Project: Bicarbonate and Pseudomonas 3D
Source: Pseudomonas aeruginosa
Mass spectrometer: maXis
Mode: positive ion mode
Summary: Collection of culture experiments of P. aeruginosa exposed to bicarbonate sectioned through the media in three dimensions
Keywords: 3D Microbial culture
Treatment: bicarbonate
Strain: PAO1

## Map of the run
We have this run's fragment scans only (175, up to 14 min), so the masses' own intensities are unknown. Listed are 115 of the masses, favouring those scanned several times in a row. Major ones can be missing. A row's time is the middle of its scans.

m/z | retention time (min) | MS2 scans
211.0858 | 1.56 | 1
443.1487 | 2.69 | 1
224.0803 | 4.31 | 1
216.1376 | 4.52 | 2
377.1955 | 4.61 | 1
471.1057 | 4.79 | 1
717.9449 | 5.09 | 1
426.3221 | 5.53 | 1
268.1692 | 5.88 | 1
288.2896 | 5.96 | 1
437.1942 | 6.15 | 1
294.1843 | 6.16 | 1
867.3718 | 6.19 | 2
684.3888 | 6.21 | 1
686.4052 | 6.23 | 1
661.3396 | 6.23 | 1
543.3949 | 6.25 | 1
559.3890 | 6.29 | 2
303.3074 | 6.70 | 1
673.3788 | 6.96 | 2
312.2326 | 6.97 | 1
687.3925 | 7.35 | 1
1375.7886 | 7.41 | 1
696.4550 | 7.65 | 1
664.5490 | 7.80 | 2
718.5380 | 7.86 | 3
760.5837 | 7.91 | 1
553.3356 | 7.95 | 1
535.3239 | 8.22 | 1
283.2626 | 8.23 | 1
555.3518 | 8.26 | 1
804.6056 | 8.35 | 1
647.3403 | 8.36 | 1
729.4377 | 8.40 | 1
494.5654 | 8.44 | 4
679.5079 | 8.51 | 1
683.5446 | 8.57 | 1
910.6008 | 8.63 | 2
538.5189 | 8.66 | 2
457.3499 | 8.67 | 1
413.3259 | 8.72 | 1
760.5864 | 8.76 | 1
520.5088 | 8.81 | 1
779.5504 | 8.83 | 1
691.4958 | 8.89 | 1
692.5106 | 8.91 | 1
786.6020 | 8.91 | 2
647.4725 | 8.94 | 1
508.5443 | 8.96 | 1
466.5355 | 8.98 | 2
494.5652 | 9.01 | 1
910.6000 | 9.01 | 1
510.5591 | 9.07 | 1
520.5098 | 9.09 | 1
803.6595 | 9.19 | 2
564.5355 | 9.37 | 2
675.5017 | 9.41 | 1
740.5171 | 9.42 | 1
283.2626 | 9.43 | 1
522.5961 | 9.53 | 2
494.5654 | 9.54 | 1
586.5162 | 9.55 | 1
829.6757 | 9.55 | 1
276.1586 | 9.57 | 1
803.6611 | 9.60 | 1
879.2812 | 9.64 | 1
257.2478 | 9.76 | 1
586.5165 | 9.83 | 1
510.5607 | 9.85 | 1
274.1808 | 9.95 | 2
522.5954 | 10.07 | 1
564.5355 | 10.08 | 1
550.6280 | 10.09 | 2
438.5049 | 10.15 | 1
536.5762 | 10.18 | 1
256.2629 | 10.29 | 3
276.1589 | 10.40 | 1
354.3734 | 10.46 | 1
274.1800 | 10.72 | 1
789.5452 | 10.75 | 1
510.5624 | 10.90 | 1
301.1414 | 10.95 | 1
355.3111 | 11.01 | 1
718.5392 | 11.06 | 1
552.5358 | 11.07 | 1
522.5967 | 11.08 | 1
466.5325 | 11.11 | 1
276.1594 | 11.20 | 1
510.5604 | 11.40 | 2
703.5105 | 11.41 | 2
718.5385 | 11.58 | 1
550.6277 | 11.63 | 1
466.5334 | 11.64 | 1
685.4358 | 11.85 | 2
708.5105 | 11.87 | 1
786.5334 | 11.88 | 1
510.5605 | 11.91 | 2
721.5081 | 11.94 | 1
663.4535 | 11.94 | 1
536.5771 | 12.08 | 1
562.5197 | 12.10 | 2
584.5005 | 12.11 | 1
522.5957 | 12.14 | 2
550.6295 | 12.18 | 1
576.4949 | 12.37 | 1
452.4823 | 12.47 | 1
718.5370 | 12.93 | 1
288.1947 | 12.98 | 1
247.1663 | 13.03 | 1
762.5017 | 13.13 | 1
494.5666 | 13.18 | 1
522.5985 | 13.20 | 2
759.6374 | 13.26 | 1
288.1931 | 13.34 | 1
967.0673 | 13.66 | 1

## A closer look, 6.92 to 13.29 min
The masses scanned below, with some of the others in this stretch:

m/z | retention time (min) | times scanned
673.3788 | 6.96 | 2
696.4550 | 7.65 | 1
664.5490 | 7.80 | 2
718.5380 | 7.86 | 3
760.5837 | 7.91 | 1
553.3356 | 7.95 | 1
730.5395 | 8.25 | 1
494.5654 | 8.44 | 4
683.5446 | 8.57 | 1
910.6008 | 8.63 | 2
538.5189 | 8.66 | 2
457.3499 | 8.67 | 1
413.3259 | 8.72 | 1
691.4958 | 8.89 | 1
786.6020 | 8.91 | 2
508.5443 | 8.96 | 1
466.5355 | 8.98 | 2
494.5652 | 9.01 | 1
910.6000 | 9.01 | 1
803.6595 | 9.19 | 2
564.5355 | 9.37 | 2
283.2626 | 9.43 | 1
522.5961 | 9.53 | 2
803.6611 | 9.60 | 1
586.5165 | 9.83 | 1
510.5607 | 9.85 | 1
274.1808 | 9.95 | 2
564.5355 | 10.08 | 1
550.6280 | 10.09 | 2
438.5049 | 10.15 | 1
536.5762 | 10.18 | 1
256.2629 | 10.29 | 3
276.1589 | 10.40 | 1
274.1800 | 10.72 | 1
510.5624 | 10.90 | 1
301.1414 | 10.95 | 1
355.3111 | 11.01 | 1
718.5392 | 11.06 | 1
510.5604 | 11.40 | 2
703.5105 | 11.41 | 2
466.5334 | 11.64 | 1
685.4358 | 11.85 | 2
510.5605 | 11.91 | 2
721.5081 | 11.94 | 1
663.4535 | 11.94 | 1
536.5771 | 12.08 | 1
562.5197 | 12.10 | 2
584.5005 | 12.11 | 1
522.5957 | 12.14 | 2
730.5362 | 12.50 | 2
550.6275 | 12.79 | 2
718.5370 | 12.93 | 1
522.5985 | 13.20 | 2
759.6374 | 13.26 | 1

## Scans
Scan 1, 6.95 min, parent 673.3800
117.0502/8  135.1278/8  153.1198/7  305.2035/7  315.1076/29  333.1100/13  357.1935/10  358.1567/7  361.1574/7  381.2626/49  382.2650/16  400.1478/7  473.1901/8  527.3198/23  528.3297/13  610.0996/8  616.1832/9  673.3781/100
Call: Tentative composition C32H58NaO13+. A better scan would help confirm this.
Candidates for C32H58O13 [M+Na]+, with the chance of each:
Rha-Rha-C10-C10, CCCCCCCC(CC(=O)O)OC(=O)CC(CCCCCCC)OC1OC(C)C(O)C(O)C1OC1OC(C)C(O)C(O)C1O 0.31
CCCCCCCC(CC(=O)O)OC(=O)CC(CCCCCCC)OC1OC(C)C(O)C(OC2OC(C)C(O)C(O)C2O)C1O 0.06
something else 0.63
Assigned peaks:
315.1076 = C14H19O8+
673.3781 = C32H58NaO13+ precursor

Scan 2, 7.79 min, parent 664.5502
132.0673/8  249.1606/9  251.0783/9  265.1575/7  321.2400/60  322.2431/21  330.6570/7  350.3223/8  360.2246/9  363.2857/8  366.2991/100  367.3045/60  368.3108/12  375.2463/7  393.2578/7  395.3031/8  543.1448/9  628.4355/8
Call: Tentative composition C40H74NO6+. A better scan would help confirm this.
Assigned peaks:
265.1575 = C19H21O+
321.2400 = C20H33O3+
366.2991 = C22H40NO3+

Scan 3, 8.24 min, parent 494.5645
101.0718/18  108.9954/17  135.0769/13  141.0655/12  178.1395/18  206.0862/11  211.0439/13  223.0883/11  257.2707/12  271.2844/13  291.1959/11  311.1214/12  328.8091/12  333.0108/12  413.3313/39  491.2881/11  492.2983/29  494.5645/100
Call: Tentative composition C34H72N+. A better scan would help confirm this. Some main peaks are unassigned, so the spectrum may be mixed.

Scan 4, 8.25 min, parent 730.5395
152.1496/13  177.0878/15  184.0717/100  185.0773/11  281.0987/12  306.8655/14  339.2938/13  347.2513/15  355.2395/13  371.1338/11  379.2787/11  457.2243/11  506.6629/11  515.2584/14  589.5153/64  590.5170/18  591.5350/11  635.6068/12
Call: Composition C40H77NO8P+; not identified further. Likely class: Glycerophospholipids.
Assigned peaks:
184.0717 = C5H15NO4P+
339.2938 = C24H37N+•
589.5153 = C38H69O4+
591.5350 = C38H71O4+

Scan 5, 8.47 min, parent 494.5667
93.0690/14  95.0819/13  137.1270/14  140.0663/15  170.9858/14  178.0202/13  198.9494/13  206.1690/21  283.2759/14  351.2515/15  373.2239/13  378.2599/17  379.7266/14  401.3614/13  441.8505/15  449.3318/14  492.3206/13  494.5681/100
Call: Tentative composition C34H72N+. A better scan would help confirm this. Some main peaks are unassigned, so the spectrum may be mixed.

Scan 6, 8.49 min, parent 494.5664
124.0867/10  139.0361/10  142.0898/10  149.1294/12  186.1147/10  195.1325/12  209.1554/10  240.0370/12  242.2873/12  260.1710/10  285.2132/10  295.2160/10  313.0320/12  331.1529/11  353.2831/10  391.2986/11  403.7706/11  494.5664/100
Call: Tentative composition C34H72N+. Some main peaks are unassigned, so the spectrum may be mixed.

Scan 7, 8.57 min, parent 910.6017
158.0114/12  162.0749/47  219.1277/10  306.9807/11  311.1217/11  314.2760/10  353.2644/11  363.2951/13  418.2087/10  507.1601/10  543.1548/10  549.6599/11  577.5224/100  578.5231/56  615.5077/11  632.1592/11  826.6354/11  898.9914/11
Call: Tentative composition C46H89NO14P+.
Candidates for C46H88NO14P [M+H]+, with the chance of each:
CCCCCCC=CCCCCCCCCCC(=O)OCC(COP(=O)(O)OCC(CO)OC1OC(CO)C(O)C(O)C1N)OC(=O)CCCCCCCCCCCCCCC 0.15
something else 0.85
Assigned peaks:
158.0114 = C6H7O3P+•
162.0749 = C6H12NO4+
418.2087 = C19H32NO9+
577.5224 = C37H69O4+
578.5231 = C33H73NO4P+
615.5077 = C36H72O5P+

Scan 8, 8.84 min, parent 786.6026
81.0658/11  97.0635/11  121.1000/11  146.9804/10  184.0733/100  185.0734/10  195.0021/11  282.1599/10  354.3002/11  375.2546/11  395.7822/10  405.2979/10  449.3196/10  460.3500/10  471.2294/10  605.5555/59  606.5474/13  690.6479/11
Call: Tentative composition C44H85NO8P+. Likely class: Glycerophospholipids.
Assigned peaks:
97.0635 = C6H9O+
121.1000 = C9H13+
184.0733 = C5H15NO4P+
354.3002 = C21H40NO3+
405.2979 = C25H41O4+
605.5555 = C42H71NO+•
606.5474 = C38H72NO4+

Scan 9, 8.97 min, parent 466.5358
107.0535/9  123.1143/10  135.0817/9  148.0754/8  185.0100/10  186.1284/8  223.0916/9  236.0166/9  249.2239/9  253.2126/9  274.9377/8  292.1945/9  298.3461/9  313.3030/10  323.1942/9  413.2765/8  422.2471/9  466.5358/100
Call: Tentative composition C32H68N+. A better scan would help confirm this.

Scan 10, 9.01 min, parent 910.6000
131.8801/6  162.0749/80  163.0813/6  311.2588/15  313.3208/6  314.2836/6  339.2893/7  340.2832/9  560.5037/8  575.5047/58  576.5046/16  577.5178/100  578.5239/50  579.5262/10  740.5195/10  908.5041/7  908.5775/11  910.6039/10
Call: Tentative composition C46H89NO14P+.
Candidates for C46H88NO14P [M+H]+, with the chance of each:
CCCCCCC=CCCCCCCCCCC(=O)OCC(COP(=O)(O)OCC(CO)OC1OC(CO)C(O)C(O)C1N)OC(=O)CCCCCCCCCCCCCCC 0.37
something else 0.63
Assigned peaks:
162.0749 = C6H12NO4+
311.2588 = C19H35O3+
314.2836 = C22H36N+
339.2893 = C21H39O3+
340.2832 = C20H38NO3+
560.5037 = C36H66NO3+
575.5047 = C37H67O4+
577.5178 = C37H69O4+
910.6039 = C46H89NO14P+ precursor

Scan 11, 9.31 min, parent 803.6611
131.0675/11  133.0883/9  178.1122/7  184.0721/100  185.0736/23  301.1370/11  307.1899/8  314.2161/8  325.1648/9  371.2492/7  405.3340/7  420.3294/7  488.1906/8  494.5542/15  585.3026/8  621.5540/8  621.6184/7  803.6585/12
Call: Tentative composition C45H92N2O7P+.
Assigned peaks:
184.0721 = C5H15NO4P+
307.1899 = C18H27O4+
803.6585 = C45H92N2O7P+ precursor

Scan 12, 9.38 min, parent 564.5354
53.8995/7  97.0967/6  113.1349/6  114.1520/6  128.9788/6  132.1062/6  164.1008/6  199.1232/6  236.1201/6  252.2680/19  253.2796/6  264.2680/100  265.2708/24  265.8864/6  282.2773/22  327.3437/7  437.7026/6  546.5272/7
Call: Cer 18:1;O2/18:1, C36H69NO3, [M+H]+; ceramide by its class-specific fragments.
Assigned peaks:
252.2680 = C17H34N+
264.2680 = C18H34N+
282.2773 = C18H36NO+
546.5272 = C36H68NO2+ (H2O lost)

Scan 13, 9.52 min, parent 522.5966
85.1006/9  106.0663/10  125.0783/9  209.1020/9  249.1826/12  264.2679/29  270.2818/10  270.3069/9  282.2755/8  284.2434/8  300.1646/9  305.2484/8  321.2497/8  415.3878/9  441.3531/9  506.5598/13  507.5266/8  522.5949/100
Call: Tentative composition C36H76N+.

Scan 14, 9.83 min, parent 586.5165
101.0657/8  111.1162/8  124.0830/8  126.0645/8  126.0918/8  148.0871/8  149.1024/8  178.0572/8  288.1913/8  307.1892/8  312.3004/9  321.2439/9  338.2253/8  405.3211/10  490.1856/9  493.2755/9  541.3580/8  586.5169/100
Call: Composition C36H69NNaO3+; not identified further. Another ion of the same compound would help confirm this.

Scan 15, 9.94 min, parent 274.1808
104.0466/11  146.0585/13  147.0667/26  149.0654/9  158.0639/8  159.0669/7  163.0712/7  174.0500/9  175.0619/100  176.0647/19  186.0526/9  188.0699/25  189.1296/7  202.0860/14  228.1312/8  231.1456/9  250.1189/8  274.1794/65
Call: Ion C17H24NO2+, likely [M+H]+ of C17H23NO2; structure open.
Candidates for C17H23NO2 [M+H]+, with the chance of each:
3-hydroxy-2-octyl-1H-quinolin-4-one, CCCCCCCCc1nc2ccccc2c(O)c1O (in silico) 0.08
1-hydroxy-2-octylquinolin-4-one, CCCCCCCCc1cc(=O)c2ccccc2n1O 0.07
something else 0.85
Assigned peaks:
147.0667 = C9H9NO+•
175.0619 = C10H9NO2+•
188.0699 = C11H10NO2+ (C6H14 lost)
202.0860 = C12H12NO2+ (C5H12 lost)
274.1794 = C17H24NO2+ precursor

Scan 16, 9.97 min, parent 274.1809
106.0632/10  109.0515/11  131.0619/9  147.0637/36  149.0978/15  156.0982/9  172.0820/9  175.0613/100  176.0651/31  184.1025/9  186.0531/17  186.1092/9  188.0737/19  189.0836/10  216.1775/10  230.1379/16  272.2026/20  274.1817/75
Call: Ion C17H24NO2+, likely [M+H]+ of C17H23NO2; structure open.

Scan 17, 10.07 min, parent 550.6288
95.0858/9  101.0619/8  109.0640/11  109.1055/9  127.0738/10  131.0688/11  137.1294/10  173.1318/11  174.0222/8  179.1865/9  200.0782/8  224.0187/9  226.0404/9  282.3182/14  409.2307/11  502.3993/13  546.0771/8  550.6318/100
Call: Tentative composition C38H80N+.

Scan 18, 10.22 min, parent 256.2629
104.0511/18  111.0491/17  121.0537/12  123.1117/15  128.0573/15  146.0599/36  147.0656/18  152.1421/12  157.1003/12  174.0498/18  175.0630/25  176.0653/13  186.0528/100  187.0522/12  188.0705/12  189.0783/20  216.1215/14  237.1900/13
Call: Tentative composition C16H34NO+. This spectrum alone may not be enough to confirm it. Some main peaks are unassigned, so the spectrum may be mixed.

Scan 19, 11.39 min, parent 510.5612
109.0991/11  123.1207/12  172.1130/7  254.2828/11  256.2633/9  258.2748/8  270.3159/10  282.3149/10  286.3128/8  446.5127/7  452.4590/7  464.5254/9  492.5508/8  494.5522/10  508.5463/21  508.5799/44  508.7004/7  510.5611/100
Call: Tentative composition C34H72NO+. A better scan would help confirm this.

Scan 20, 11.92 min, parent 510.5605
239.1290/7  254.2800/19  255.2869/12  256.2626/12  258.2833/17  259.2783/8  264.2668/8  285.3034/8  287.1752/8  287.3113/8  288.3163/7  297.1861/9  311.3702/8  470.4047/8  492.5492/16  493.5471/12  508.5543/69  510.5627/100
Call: Tentative composition C34H72NO+. A better scan would help confirm this.

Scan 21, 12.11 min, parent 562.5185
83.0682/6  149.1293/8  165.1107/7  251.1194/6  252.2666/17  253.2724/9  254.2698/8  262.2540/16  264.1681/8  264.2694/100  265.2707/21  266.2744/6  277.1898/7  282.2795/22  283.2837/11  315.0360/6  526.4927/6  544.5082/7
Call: ceramide; Cer 18:1;O2/18:2; C36H67NO3; [M+H]+.
Assigned peaks:
252.2666 = C17H34N+
262.2540 = C18H32N+
264.2694 = C18H34N+
282.2795 = C18H36NO+
544.5082 = C36H66NO2+ (H2O lost)

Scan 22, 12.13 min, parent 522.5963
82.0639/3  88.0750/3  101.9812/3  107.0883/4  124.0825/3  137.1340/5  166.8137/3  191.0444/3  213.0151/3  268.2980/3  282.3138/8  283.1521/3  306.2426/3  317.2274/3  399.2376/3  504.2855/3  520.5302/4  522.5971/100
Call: Tentative composition C36H76N+.

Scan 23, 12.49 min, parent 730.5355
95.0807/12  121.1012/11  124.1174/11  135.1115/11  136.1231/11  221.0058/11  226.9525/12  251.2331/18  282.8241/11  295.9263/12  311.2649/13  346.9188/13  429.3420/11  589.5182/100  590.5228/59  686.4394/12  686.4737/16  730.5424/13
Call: phosphatidylethanolamine; PE 35:2; C40H76NO8P; [M+H]+.
Assigned peaks:
121.1012 = C9H13+
589.5182 = C38H69O4+
590.5228 = C34H73NO4P+
686.4737 = C37H69NO8P+ (C3H8 lost)
730.5424 = C40H77NO8P+ precursor

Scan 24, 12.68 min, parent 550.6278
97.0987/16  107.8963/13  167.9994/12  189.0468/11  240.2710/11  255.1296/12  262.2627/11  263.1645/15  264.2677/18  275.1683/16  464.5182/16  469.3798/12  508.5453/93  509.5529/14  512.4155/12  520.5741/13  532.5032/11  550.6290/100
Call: Tentative composition C38H80N+. Some main peaks are unassigned, so the spectrum may be mixed.

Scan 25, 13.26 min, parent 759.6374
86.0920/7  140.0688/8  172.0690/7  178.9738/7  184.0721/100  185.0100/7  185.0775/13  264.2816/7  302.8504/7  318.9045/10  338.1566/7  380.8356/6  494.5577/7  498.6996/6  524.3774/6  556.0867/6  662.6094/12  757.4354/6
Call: Level 3: SM 38:1;O2 | C43H87N2O6P | [M+H]+. Sum composition; the individual chains are not resolved.
Assigned peaks:
178.9738 = C4H4O6P+
184.0721 = C5H15NO4P+
185.0100 = C6H6N2O3P+

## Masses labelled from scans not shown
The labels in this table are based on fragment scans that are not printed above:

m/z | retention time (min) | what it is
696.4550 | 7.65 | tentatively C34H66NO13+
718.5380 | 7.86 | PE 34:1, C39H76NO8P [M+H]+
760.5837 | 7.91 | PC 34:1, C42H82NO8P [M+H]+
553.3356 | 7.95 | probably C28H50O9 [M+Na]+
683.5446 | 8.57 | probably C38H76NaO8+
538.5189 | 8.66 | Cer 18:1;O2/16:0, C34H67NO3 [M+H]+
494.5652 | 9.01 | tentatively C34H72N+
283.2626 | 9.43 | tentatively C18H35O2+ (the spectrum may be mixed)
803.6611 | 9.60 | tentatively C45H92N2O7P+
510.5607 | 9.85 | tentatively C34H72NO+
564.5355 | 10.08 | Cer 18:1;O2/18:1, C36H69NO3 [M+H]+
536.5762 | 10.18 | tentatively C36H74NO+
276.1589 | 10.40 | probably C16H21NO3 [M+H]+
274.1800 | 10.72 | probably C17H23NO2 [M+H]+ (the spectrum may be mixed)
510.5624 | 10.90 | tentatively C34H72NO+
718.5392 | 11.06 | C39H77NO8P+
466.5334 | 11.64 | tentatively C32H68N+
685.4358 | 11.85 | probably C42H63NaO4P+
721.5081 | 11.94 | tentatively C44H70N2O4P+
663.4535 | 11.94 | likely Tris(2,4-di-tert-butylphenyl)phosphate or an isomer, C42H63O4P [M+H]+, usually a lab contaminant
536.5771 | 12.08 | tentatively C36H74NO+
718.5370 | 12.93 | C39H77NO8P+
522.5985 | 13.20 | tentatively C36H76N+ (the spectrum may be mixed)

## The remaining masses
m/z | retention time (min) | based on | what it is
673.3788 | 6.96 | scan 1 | tentatively C32H58NaO13+
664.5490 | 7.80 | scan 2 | tentatively C40H74NO6+
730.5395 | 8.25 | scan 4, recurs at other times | C40H77NO8P+ (perhaps background, or a peak's tail)
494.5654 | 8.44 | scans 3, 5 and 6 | tentatively C34H72N+ (the spectrum may be mixed)
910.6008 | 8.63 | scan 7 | tentatively C46H89NO14P+
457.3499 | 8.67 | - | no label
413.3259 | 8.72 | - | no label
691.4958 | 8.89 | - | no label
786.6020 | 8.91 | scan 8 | tentatively C44H85NO8P+
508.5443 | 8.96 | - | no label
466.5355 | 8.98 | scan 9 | tentatively C32H68N+
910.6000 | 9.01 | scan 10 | tentatively C46H89NO14P+
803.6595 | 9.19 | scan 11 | tentatively C45H92N2O7P+
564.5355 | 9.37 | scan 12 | Cer 18:1;O2/18:1, C36H69NO3 [M+H]+
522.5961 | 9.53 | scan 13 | tentatively C36H76N+
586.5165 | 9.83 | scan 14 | probably C36H69NNaO3+
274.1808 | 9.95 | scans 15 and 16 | probably C17H23NO2 [M+H]+
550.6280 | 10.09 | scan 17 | tentatively C38H80N+
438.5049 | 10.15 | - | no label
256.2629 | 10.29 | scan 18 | tentatively C16H34NO+ (the spectrum may be mixed)
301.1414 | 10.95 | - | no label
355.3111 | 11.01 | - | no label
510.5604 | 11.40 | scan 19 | tentatively C34H72NO+
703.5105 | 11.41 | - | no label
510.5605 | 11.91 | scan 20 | tentatively C34H72NO+
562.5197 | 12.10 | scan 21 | Cer 18:1;O2/18:2, C36H67NO3 [M+H]+
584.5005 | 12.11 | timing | probably [M+Na]+ of the molecule that gives 562.5197 (Cer 18:1;O2/18:2)
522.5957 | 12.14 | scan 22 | tentatively C36H76N+
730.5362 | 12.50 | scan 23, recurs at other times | PE 35:2, C40H76NO8P [M+H]+ (perhaps background, or a peak's tail)
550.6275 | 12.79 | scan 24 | tentatively C38H80N+ (the spectrum may be mixed)
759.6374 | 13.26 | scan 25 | SM 38:1;O2, C43H87N2O6P [M+H]+

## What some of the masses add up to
- At 12.10 min, 2 masses probably come from one molecule, Cer 18:1;O2/18:2 (C36H67NO3): 562.5197 [M+H]+ and 584.5005 [M+Na]+.